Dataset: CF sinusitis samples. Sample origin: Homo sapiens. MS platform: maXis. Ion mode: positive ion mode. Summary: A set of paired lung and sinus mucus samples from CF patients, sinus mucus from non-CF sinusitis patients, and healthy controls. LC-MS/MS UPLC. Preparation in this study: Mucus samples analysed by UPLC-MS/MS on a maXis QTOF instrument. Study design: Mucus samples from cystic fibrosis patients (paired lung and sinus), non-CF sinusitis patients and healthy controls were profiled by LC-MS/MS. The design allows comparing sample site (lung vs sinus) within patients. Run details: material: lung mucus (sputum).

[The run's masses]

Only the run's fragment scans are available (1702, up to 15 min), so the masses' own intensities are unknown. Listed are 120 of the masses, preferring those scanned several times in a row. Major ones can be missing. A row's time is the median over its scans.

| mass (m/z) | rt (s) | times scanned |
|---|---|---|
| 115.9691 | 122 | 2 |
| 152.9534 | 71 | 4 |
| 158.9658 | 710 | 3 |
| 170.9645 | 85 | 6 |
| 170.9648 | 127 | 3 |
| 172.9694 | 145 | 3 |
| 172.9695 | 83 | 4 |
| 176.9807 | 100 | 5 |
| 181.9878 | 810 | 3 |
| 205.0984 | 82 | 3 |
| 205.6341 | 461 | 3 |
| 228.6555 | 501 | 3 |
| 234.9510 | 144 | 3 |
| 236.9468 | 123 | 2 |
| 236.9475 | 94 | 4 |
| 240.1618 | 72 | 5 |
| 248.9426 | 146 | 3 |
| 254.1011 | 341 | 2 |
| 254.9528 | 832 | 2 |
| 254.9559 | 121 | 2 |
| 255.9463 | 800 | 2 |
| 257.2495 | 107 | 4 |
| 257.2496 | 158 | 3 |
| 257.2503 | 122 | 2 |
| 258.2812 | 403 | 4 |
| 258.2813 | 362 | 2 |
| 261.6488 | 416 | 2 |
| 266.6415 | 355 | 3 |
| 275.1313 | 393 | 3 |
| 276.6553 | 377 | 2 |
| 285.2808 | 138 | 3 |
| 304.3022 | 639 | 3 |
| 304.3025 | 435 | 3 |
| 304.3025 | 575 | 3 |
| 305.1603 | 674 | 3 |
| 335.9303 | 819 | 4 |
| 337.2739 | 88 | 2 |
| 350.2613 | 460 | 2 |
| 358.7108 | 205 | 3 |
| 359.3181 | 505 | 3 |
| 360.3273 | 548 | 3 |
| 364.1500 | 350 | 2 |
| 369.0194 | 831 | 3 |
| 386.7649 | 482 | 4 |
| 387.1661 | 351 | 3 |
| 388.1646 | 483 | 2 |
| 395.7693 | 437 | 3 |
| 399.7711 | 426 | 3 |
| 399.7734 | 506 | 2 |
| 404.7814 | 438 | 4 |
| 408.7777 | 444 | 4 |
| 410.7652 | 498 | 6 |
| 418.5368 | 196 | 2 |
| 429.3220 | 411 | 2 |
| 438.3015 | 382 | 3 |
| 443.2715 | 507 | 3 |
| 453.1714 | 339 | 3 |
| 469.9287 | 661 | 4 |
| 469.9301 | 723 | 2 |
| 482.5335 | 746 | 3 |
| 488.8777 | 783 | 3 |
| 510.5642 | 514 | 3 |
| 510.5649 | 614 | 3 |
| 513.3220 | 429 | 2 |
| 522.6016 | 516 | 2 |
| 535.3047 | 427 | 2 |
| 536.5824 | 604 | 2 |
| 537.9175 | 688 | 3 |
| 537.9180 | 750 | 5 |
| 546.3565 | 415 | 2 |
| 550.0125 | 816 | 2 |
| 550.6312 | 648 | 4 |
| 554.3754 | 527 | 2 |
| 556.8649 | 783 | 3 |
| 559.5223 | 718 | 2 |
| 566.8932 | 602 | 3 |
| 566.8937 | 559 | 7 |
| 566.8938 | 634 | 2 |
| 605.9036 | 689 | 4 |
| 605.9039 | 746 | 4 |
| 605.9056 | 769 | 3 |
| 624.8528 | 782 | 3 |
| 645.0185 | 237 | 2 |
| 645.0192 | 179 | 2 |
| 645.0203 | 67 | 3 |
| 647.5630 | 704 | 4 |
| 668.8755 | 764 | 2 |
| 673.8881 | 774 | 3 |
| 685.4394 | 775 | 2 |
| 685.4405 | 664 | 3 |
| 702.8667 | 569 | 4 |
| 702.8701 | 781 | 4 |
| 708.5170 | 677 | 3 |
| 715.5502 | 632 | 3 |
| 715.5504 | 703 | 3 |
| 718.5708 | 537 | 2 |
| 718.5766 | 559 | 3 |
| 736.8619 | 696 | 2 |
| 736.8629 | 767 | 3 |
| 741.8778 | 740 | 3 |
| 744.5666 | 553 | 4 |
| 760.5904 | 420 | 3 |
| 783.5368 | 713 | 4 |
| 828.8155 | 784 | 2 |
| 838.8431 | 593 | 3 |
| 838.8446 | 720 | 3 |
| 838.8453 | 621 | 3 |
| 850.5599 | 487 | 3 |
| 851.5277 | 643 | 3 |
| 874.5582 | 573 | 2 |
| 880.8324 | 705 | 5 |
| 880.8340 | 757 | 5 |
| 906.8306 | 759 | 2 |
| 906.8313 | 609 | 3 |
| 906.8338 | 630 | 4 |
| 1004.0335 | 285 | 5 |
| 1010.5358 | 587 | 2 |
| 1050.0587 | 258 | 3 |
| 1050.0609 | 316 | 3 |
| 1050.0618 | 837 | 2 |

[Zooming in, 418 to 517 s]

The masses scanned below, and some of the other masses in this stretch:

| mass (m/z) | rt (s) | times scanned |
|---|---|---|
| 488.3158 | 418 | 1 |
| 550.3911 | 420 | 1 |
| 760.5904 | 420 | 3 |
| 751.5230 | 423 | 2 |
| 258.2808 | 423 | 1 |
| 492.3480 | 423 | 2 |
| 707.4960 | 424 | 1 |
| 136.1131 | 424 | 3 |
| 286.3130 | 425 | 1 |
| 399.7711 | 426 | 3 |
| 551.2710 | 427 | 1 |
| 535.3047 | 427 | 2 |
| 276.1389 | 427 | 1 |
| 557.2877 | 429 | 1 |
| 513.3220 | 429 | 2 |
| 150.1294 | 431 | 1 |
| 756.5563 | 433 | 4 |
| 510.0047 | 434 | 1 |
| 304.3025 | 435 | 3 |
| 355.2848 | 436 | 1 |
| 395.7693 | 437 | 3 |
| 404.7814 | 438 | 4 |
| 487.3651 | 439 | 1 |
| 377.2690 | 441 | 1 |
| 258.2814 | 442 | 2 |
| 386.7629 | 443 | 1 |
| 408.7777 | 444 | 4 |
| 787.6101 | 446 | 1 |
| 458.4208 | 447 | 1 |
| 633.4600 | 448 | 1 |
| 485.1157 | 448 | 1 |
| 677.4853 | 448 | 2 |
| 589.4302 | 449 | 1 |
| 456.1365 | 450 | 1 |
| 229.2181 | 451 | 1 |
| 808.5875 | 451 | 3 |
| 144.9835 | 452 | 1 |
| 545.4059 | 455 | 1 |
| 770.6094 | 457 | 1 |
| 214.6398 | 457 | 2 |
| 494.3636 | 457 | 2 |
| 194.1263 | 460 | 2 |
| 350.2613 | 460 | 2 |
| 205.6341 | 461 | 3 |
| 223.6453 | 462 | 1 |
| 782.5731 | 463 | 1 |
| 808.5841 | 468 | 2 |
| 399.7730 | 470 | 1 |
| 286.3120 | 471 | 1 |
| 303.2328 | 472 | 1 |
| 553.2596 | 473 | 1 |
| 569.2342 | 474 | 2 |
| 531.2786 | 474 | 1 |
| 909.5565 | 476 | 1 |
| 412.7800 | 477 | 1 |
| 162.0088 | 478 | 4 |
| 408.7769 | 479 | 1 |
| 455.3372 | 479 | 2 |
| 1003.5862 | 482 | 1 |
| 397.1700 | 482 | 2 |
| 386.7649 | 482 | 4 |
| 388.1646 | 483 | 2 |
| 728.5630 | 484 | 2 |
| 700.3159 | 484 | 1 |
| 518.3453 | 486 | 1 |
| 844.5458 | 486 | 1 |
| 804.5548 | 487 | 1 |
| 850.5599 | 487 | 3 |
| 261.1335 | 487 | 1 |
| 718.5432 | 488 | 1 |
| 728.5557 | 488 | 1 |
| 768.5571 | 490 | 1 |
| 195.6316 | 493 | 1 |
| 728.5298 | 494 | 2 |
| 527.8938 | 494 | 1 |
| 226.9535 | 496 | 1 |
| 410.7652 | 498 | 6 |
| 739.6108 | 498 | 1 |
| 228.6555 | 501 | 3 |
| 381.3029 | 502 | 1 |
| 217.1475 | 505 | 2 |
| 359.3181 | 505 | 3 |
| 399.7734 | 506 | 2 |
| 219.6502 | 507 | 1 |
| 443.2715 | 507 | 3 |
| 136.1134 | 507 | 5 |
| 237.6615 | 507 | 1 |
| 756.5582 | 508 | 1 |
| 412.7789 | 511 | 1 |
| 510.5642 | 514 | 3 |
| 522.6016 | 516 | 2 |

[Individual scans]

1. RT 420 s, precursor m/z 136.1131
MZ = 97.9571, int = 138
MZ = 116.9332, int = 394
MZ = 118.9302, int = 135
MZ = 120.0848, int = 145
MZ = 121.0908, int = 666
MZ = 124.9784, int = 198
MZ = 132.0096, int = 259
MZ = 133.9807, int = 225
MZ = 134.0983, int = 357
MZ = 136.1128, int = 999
The ion is C9H14N+. A better scan would help confirm this. Much of the strong signal is not assigned to this ion.

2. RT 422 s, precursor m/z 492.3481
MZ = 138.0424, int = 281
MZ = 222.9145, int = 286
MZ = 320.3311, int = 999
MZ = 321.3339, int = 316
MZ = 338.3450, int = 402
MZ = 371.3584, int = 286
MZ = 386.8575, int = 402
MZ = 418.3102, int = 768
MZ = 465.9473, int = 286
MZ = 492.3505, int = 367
Tentative composition C25H51NO6P+. A better scan would help confirm this. Much of the strong signal is not assigned to this ion.

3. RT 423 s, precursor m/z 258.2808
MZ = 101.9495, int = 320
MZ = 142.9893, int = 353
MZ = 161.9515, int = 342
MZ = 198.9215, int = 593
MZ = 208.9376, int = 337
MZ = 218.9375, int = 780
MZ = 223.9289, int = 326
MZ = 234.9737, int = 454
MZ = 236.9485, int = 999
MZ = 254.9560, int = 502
Tentative composition C16H36NO+. Much of the strong signal is not assigned to this ion.

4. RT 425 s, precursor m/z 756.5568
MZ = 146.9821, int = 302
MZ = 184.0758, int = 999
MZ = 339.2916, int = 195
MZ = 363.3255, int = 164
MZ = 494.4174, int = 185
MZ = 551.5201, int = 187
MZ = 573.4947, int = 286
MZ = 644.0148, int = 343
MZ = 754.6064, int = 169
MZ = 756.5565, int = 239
Tentative composition C40H80NNaO8P+.

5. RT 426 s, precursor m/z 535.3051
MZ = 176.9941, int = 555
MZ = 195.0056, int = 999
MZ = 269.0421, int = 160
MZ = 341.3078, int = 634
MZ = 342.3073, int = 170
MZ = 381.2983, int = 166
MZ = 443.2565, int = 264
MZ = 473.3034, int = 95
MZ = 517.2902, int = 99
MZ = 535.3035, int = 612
Likely the lipid LPG 18:0 (C24H49O9P, [M+Na]+). (p = 0.83).
Assigned peaks:
- m/z 176.9941 C3H7NaO5P+
- m/z 341.3078 C21H41O3+
- m/z 381.2983 C21H42NaO4+
- m/z 473.3034 C23H47NaO6P+ (CH2O3 lost)
- m/z 517.2902 C24H47NaO8P+ (H2O lost)
- m/z 535.3035 C24H49NaO9P+ (precursor)

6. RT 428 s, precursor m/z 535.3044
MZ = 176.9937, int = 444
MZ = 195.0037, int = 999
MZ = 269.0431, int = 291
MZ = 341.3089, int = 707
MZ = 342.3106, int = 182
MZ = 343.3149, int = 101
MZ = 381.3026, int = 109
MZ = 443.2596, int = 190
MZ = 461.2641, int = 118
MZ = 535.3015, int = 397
A weak lead: LPG 18:0, C24H49O9P, [M+Na]+. (p = 0.61).
Assigned peaks:
- m/z 176.9937 C3H7NaO5P+
- m/z 195.0037 C3H9NaO6P+
- m/z 381.3026 C23H41O4+
- m/z 443.2596 C23H40O6P+
- m/z 461.2641 C21H43NaO7P+ (C3H6O2 lost)
- m/z 535.3015 C24H49NaO9P+ (precursor)

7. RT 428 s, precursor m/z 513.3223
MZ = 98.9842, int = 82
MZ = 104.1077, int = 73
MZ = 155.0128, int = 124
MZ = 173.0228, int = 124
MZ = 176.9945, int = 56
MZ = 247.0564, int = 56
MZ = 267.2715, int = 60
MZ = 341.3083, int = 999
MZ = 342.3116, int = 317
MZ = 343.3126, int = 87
Appears at about the same time as scan 5, and together they fit one molecule, C24H49O9P, as [M+Na]+ there and [M+H]+ here. A weak lead: LPG 18:0, C24H49O9P, [M+H]+. (p = 0.60).
Assigned peaks:
- m/z 98.9842 H4O4P+
- m/z 173.0228 C3H10O6P+
- m/z 341.3083 C21H41O3+

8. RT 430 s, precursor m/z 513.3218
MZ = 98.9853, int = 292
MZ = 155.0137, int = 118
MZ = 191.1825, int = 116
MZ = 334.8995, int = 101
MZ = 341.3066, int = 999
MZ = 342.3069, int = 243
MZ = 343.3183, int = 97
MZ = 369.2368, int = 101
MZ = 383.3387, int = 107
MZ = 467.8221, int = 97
Comes out with scan 5, and together they fit one molecule, C24H49O9P, as [M+Na]+ there and [M+H]+ here. Likely the lipid LPG 18:0 (C24H49O9P, [M+H]+). (p = 0.75).
Assigned peaks:
- m/z 98.9853 H4O4P+
- m/z 341.3066 C21H41O3+

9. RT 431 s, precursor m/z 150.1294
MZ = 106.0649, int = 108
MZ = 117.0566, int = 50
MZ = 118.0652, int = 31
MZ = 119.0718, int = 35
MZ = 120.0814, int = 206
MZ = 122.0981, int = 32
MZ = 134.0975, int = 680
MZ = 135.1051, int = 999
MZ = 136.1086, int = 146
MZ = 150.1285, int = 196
The ion is C10H16N+. (p = 1.00).
Assigned peaks:
- m/z 106.0649 C7H8N+ (C3H8 lost)
- m/z 120.0814 C8H10N+ (C2H6 lost)
- m/z 134.0975 C9H12N+ (CH4 lost)
- m/z 135.1051 C9H13N+•
- m/z 150.1285 C10H16N+ (precursor)

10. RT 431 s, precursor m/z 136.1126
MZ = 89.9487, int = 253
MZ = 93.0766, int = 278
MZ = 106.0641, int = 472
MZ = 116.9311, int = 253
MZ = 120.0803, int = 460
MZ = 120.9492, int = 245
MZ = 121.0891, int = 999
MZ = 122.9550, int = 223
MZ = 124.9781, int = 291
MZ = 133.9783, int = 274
Tentative composition C9H14N+.

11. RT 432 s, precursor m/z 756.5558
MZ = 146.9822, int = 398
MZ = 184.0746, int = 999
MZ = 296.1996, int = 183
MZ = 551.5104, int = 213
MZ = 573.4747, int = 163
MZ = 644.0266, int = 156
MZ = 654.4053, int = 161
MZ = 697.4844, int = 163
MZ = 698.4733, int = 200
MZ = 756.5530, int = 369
Tentative composition C40H80NNaO8P+. A better scan would help confirm this. (p = 0.77).
Assigned peaks:
- m/z 146.9822 C2H5NaO4P+
- m/z 551.5104 C38H65NO+•
- m/z 697.4844 C37H71NaO8P+ (C3H9N lost)
- m/z 698.4733 C36H70NNaO8P+ (C4H10 lost)
- m/z 756.5530 C40H80NNaO8P+ (precursor)

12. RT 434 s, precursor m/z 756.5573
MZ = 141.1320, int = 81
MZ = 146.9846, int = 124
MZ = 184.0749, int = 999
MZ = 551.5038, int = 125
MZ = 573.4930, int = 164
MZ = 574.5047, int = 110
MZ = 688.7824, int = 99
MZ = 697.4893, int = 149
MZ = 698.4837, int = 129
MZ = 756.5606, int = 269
Tentative composition C40H80NNaO8P+. (p = 0.79).
Assigned peaks:
- m/z 146.9846 C4H4O4P+
- m/z 573.4930 C37H65O4+
- m/z 756.5606 C40H80NNaO8P+ (precursor)

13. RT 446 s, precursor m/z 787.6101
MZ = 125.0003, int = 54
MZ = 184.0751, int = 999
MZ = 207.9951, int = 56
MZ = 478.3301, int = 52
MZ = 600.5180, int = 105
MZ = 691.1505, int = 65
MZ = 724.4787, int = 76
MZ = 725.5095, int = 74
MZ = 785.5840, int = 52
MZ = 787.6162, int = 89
Tentative composition C44H85NO8P+. What was isolated is the M+1 isotope of that ion. (p = 0.79)

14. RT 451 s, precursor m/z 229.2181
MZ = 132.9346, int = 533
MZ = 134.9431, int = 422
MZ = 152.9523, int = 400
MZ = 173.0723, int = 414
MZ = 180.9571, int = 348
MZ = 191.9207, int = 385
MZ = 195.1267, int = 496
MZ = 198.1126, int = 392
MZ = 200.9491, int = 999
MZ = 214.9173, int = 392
Tentative composition C14H29O2+. Much of the strong signal is not assigned to this ion.

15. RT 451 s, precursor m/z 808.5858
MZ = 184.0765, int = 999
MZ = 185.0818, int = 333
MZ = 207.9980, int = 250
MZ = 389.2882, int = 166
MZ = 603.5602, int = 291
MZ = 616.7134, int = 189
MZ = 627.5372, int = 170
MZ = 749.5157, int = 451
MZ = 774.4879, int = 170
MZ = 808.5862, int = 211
Tentative composition C44H84NNaO8P+. Another ion of the same compound would help confirm this.

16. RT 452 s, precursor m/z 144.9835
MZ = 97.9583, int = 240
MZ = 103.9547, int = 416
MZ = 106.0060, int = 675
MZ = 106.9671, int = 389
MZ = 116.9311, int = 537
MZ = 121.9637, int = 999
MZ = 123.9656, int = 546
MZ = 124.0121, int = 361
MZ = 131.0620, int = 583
Reads as inorganic or metal-containing ion. (p = 0.65)

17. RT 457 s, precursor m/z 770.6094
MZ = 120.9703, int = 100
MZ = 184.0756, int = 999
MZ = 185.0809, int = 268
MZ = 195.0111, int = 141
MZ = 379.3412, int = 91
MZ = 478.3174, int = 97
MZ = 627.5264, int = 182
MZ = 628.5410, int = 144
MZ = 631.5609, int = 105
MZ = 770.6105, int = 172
[M+H]+ of PC O-36:3, C44H84NO7P (rule-based lipid annotation).
Assigned peaks:
- m/z 184.0756 C12H10NO+
- m/z 770.6105 C44H85NO7P+ (precursor)

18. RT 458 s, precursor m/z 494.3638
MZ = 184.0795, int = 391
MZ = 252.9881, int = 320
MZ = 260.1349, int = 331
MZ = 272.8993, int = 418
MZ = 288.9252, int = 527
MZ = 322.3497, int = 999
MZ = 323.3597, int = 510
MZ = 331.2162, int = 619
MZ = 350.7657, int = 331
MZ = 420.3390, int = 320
The ion is C25H53NO6P+. A better scan would help confirm this. Much of the strong signal is not assigned to this ion.

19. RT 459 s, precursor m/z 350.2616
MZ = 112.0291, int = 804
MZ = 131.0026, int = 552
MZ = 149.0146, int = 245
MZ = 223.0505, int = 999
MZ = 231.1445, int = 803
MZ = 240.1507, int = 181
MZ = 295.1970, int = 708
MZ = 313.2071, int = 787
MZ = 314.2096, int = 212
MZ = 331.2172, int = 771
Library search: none. No formula scored well.

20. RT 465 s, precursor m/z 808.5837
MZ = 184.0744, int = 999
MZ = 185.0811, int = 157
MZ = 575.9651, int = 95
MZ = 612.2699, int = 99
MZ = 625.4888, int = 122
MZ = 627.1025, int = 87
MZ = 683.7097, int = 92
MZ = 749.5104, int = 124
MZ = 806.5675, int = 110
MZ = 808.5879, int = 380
Tentative composition C44H84NNaO8P+. Another ion of the same compound would help confirm this. (p = 0.54).
Assigned peaks:
- m/z 185.0811 C9H13O4+
- m/z 749.5104 C41H75NaO8P+ (C3H9N lost)
- m/z 808.5879 C44H84NNaO8P+ (precursor)

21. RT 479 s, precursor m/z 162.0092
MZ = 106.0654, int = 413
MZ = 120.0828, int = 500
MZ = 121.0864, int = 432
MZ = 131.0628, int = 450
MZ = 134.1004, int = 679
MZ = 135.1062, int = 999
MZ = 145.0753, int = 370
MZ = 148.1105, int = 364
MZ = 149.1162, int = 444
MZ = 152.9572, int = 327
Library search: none. No formula scored well.

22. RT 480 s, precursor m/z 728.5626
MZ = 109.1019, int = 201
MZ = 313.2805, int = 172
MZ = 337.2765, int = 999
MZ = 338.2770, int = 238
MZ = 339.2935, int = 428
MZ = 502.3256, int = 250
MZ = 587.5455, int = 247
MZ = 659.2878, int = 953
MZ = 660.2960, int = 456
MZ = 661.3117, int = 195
Tentative composition C41H79NO7P+.

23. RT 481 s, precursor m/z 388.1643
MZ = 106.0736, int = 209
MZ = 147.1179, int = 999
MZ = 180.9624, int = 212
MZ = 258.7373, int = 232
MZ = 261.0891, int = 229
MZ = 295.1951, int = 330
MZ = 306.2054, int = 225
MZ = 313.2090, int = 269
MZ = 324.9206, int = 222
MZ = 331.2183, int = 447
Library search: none. No formula scored well.

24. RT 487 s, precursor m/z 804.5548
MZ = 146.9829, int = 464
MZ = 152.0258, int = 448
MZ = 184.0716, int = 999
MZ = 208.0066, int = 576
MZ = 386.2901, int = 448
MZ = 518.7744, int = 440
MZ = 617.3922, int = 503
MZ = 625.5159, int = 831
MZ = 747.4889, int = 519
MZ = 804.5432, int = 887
Tentative composition C44H80NNaO8P+. Another ion of the same compound would help confirm this.

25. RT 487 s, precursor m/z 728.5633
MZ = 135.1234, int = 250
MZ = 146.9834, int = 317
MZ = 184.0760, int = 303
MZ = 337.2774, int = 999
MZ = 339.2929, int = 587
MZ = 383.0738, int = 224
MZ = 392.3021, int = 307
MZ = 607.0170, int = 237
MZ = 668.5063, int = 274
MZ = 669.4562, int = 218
Likely formula C41H78NO7P ([M+H]+, ion C41H79NO7P+).

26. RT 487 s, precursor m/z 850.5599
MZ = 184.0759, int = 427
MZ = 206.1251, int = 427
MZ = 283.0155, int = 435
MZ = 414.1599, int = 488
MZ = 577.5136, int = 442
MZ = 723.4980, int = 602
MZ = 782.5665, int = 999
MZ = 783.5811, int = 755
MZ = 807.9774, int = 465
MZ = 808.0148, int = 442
Tentative composition C45H82NNaO10P+. Another ion of the same compound would help confirm this.

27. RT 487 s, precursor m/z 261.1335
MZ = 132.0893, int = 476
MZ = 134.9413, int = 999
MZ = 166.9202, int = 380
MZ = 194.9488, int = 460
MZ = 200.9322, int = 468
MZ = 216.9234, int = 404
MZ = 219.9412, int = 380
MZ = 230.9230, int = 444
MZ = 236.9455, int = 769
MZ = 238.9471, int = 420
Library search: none. No formula scored well. Mass differences fit C5H7NO3 to 132.0893.

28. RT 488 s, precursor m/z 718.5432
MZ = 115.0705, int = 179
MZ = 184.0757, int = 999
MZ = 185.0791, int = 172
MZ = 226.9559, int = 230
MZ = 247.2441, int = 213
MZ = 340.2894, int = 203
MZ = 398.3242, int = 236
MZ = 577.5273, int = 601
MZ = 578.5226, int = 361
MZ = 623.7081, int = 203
The ion is C39H77NO8P+. Much of the strong signal is not assigned to this ion.

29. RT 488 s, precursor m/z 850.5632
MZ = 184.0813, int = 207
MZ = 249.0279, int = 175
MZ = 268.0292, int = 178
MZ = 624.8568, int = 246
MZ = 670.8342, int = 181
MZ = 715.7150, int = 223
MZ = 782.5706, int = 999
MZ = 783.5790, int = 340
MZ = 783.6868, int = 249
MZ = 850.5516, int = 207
Tentative composition C45H82NNaO10P+. Another ion of the same compound would help confirm this. (p = 0.62).
Assigned peaks:
- m/z 249.0279 C11H7NO6+•
- m/z 783.5790 C44H82NO8P+•
- m/z 850.5516 C45H82NNaO10P+ (precursor)

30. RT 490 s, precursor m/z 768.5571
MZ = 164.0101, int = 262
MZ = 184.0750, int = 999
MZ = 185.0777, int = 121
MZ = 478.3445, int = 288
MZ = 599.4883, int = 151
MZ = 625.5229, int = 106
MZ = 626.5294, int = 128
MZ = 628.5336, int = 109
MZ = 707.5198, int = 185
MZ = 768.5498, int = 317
Tentative composition C41H80NNaO8P+. (p = 0.58).
Assigned peaks:
- m/z 164.0101 C2H8NNaO4P+
- m/z 478.3445 C26H50NNaO3P+
- m/z 768.5498 C41H80NNaO8P+ (precursor)

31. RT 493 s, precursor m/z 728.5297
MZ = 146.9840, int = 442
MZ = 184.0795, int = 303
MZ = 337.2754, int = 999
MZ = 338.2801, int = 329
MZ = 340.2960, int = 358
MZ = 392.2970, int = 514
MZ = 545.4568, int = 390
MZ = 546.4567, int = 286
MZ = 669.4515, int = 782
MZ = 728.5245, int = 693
Tentative composition C40H75NO8P+. (p = 0.63). Likely class: Glycerophospholipids.
Assigned peaks:
- m/z 146.9840 C4H4O4P+
- m/z 337.2754 C21H37O3+
- m/z 392.2970 C27H38NO+
- m/z 545.4568 C35H61O4+
- m/z 546.4567 C34H60NO4+
- m/z 669.4515 C37H66O8P+ (C3H9N lost)
- m/z 728.5245 C40H75NO8P+ (precursor)

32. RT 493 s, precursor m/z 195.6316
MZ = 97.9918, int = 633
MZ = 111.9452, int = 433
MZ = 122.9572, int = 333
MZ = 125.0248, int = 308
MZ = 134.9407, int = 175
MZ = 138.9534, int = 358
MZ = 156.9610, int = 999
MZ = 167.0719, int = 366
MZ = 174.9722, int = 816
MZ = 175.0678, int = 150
Reads as inorganic or metal-containing ion. (p = 0.65)

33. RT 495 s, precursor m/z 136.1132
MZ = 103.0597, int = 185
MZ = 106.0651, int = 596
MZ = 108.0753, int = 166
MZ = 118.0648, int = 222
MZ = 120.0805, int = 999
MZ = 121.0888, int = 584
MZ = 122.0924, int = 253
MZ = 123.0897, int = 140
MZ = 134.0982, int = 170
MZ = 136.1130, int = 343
The ion is C9H14N+. A better scan would help confirm this. (p = 0.98).
Assigned peaks:
- m/z 106.0651 C7H8N+ (C2H6 lost)
- m/z 120.0805 C8H10N+ (CH4 lost)
- m/z 121.0888 C8H11N+•
- m/z 136.1130 C9H14N+ (precursor)

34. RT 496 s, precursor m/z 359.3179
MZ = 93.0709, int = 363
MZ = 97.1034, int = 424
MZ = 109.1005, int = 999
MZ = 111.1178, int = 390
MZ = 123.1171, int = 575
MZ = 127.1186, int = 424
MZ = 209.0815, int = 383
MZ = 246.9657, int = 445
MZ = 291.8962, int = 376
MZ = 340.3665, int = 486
Tentative composition C21H43O4+. Much of the strong signal is not assigned to this ion.

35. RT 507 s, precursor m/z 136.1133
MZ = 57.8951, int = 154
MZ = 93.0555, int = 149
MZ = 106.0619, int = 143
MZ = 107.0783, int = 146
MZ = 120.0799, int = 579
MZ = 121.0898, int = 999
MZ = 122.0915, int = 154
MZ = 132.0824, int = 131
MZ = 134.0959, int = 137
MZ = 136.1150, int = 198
The ion is C9H14N+. A better scan would help confirm this.

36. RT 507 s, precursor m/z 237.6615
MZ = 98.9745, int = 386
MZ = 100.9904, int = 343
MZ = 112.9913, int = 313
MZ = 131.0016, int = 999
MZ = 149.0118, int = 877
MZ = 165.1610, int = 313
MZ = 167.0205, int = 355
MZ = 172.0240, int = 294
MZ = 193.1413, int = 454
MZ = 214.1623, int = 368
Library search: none. No formula scored well.

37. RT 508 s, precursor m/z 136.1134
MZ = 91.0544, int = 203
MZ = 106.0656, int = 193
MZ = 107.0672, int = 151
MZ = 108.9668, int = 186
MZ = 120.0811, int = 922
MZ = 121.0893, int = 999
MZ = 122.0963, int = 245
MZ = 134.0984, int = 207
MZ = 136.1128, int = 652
The ion is C9H14N+. (p = 1.00). Likely class: Pyridines and derivatives.
Assigned peaks:
- m/z 91.0544 C7H7+ (C2H7N lost)
- m/z 106.0656 C7H8N+ (C2H6 lost)
- m/z 120.0811 C8H10N+ (CH4 lost)
- m/z 121.0893 C8H11N+•
- m/z 122.0963 C8H12N+ (CH2 lost)
- m/z 136.1128 C9H14N+ (precursor)

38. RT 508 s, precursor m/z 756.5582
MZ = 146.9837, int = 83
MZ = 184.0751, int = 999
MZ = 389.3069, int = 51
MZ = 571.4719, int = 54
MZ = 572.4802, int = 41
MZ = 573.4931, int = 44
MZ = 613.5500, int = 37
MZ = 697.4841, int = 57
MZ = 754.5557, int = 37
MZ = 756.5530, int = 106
Likely formula C42H78NO8P ([M+H]+, ion C42H79NO8P+). (p = 0.88).
Assigned peaks:
- m/z 184.0751 C5H15NO4P+
- m/z 389.3069 C25H41O3+
- m/z 571.4719 C37H63O4+
- m/z 572.4802 C33H67NO4P+
- m/z 697.4841 C39H70O8P+ (C3H9N lost)
- m/z 756.5530 C42H79NO8P+ (precursor)

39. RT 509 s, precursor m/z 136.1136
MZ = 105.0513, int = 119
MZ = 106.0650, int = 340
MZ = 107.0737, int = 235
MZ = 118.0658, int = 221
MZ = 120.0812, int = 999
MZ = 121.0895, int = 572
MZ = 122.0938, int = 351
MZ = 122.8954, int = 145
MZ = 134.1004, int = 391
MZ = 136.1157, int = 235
The ion is C9H14N+. A better scan would help confirm this. (p = 0.95).
Assigned peaks:
- m/z 106.0650 C7H8N+ (C2H6 lost)
- m/z 107.0737 C7H9N+•
- m/z 120.0812 C8H10N+ (CH4 lost)
- m/z 121.0895 C8H11N+•

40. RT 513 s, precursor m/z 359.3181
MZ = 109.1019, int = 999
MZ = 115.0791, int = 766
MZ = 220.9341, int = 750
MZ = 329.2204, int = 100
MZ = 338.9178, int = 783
The ion is C21H43O4+.

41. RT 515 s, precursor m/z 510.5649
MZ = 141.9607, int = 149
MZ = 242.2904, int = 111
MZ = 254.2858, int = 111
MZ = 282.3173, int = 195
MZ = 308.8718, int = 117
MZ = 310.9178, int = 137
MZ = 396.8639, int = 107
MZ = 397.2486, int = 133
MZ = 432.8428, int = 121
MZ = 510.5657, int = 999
Tentative composition C34H72NO+.

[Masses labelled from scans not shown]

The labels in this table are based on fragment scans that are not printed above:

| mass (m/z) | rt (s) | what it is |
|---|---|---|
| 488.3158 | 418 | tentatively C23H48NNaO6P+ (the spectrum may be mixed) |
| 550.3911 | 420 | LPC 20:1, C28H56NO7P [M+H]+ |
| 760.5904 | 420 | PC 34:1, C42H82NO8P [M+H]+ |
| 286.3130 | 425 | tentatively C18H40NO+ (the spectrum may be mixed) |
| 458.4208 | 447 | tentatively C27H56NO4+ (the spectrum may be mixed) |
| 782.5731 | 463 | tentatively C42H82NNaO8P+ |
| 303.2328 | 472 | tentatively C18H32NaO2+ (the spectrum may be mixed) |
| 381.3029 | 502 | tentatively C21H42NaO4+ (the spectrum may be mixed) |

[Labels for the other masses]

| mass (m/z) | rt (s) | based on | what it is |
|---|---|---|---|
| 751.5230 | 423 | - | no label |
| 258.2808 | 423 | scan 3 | tentatively C16H36NO+ (the spectrum may be mixed) |
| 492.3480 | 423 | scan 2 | tentatively C25H51NO6P+ (the spectrum may be mixed) |
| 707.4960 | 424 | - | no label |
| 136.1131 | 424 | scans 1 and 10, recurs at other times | probably C9H14N+ (the spectrum may be mixed) (perhaps background, or a peak's tail) |
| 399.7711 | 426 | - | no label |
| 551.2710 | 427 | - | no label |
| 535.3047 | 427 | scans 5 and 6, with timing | probably [M+Na]+ of the molecule that gives 513.3220 (likely LPG 18:0) |
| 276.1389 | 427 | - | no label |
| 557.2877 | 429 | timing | probably [M+2Na-H]+ of the molecule that gives 513.3220 (likely LPG 18:0) |
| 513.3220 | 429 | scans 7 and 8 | likely LPG 18:0, C24H49O9P [M+H]+ |
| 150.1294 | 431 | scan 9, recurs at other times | C10H16N+ (perhaps background, or a peak's tail) |
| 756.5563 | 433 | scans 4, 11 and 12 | tentatively C40H80NNaO8P+ |
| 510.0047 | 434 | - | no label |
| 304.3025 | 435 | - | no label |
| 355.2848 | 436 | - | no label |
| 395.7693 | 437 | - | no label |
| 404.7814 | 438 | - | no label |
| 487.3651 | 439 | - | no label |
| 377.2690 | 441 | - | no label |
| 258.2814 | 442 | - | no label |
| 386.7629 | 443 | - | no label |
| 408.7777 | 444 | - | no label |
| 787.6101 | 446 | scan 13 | perhaps an isotope peak of C44H85NO8P+ |
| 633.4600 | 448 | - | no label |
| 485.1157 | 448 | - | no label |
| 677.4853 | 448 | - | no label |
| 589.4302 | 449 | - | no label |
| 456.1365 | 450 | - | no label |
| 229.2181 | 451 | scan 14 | tentatively C14H29O2+ (the spectrum may be mixed) |
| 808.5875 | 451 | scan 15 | tentatively C44H84NNaO8P+ |
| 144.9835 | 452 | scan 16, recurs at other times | probably an inorganic or metal-containing ion (perhaps background, or a peak's tail) |
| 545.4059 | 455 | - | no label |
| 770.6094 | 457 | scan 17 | PC O-36:3, C44H84NO7P [M+H]+ |
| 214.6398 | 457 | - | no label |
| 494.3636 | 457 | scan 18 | probably C25H53NO6P+ (the spectrum may be mixed) |
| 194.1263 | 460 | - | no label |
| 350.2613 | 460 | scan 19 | no label |
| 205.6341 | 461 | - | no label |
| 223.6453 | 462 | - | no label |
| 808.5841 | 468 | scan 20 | tentatively C44H84NNaO8P+ |
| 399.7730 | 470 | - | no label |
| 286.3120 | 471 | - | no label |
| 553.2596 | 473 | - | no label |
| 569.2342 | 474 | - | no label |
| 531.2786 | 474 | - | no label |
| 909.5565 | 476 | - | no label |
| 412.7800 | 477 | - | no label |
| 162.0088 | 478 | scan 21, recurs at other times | no label (perhaps background, or a peak's tail) |
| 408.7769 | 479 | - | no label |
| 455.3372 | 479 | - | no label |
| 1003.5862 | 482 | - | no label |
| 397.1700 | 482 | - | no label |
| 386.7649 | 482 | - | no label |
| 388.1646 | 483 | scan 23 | no label |
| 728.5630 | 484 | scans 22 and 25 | probably C41H78NO7P [M+H]+ |
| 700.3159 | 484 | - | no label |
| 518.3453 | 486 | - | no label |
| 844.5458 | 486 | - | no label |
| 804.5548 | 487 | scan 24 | tentatively C44H80NNaO8P+ |
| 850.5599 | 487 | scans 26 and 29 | tentatively C45H82NNaO10P+ |
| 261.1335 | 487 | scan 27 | no label |
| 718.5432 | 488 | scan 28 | probably C39H77NO8P+ (the spectrum may be mixed) |
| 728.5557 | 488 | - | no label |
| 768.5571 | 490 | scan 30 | tentatively C41H80NNaO8P+ |
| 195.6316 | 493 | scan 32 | probably an inorganic or metal-containing ion |
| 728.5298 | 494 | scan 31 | tentatively C40H75NO8P+ |
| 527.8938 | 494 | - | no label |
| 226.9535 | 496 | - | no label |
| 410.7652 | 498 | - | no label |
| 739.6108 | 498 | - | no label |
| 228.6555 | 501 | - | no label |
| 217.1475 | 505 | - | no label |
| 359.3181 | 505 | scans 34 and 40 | tentatively C21H43O4+ (the spectrum may be mixed) |
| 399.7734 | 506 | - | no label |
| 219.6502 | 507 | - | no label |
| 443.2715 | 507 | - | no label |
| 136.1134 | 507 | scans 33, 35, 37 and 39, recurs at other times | probably C9H14N+ (perhaps background, or a peak's tail) |
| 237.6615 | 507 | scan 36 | no label |
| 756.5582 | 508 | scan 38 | probably C42H78NO8P [M+H]+ |
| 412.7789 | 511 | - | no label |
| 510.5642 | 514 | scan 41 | tentatively C34H72NO+ |
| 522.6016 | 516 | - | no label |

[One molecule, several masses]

- At 429 s, 3 masses probably come from one molecule, likely LPG 18:0 (C24H49O9P): 513.3220 [M+H]+, 535.3047 [M+Na]+ and 557.2877 [M+2Na-H]+.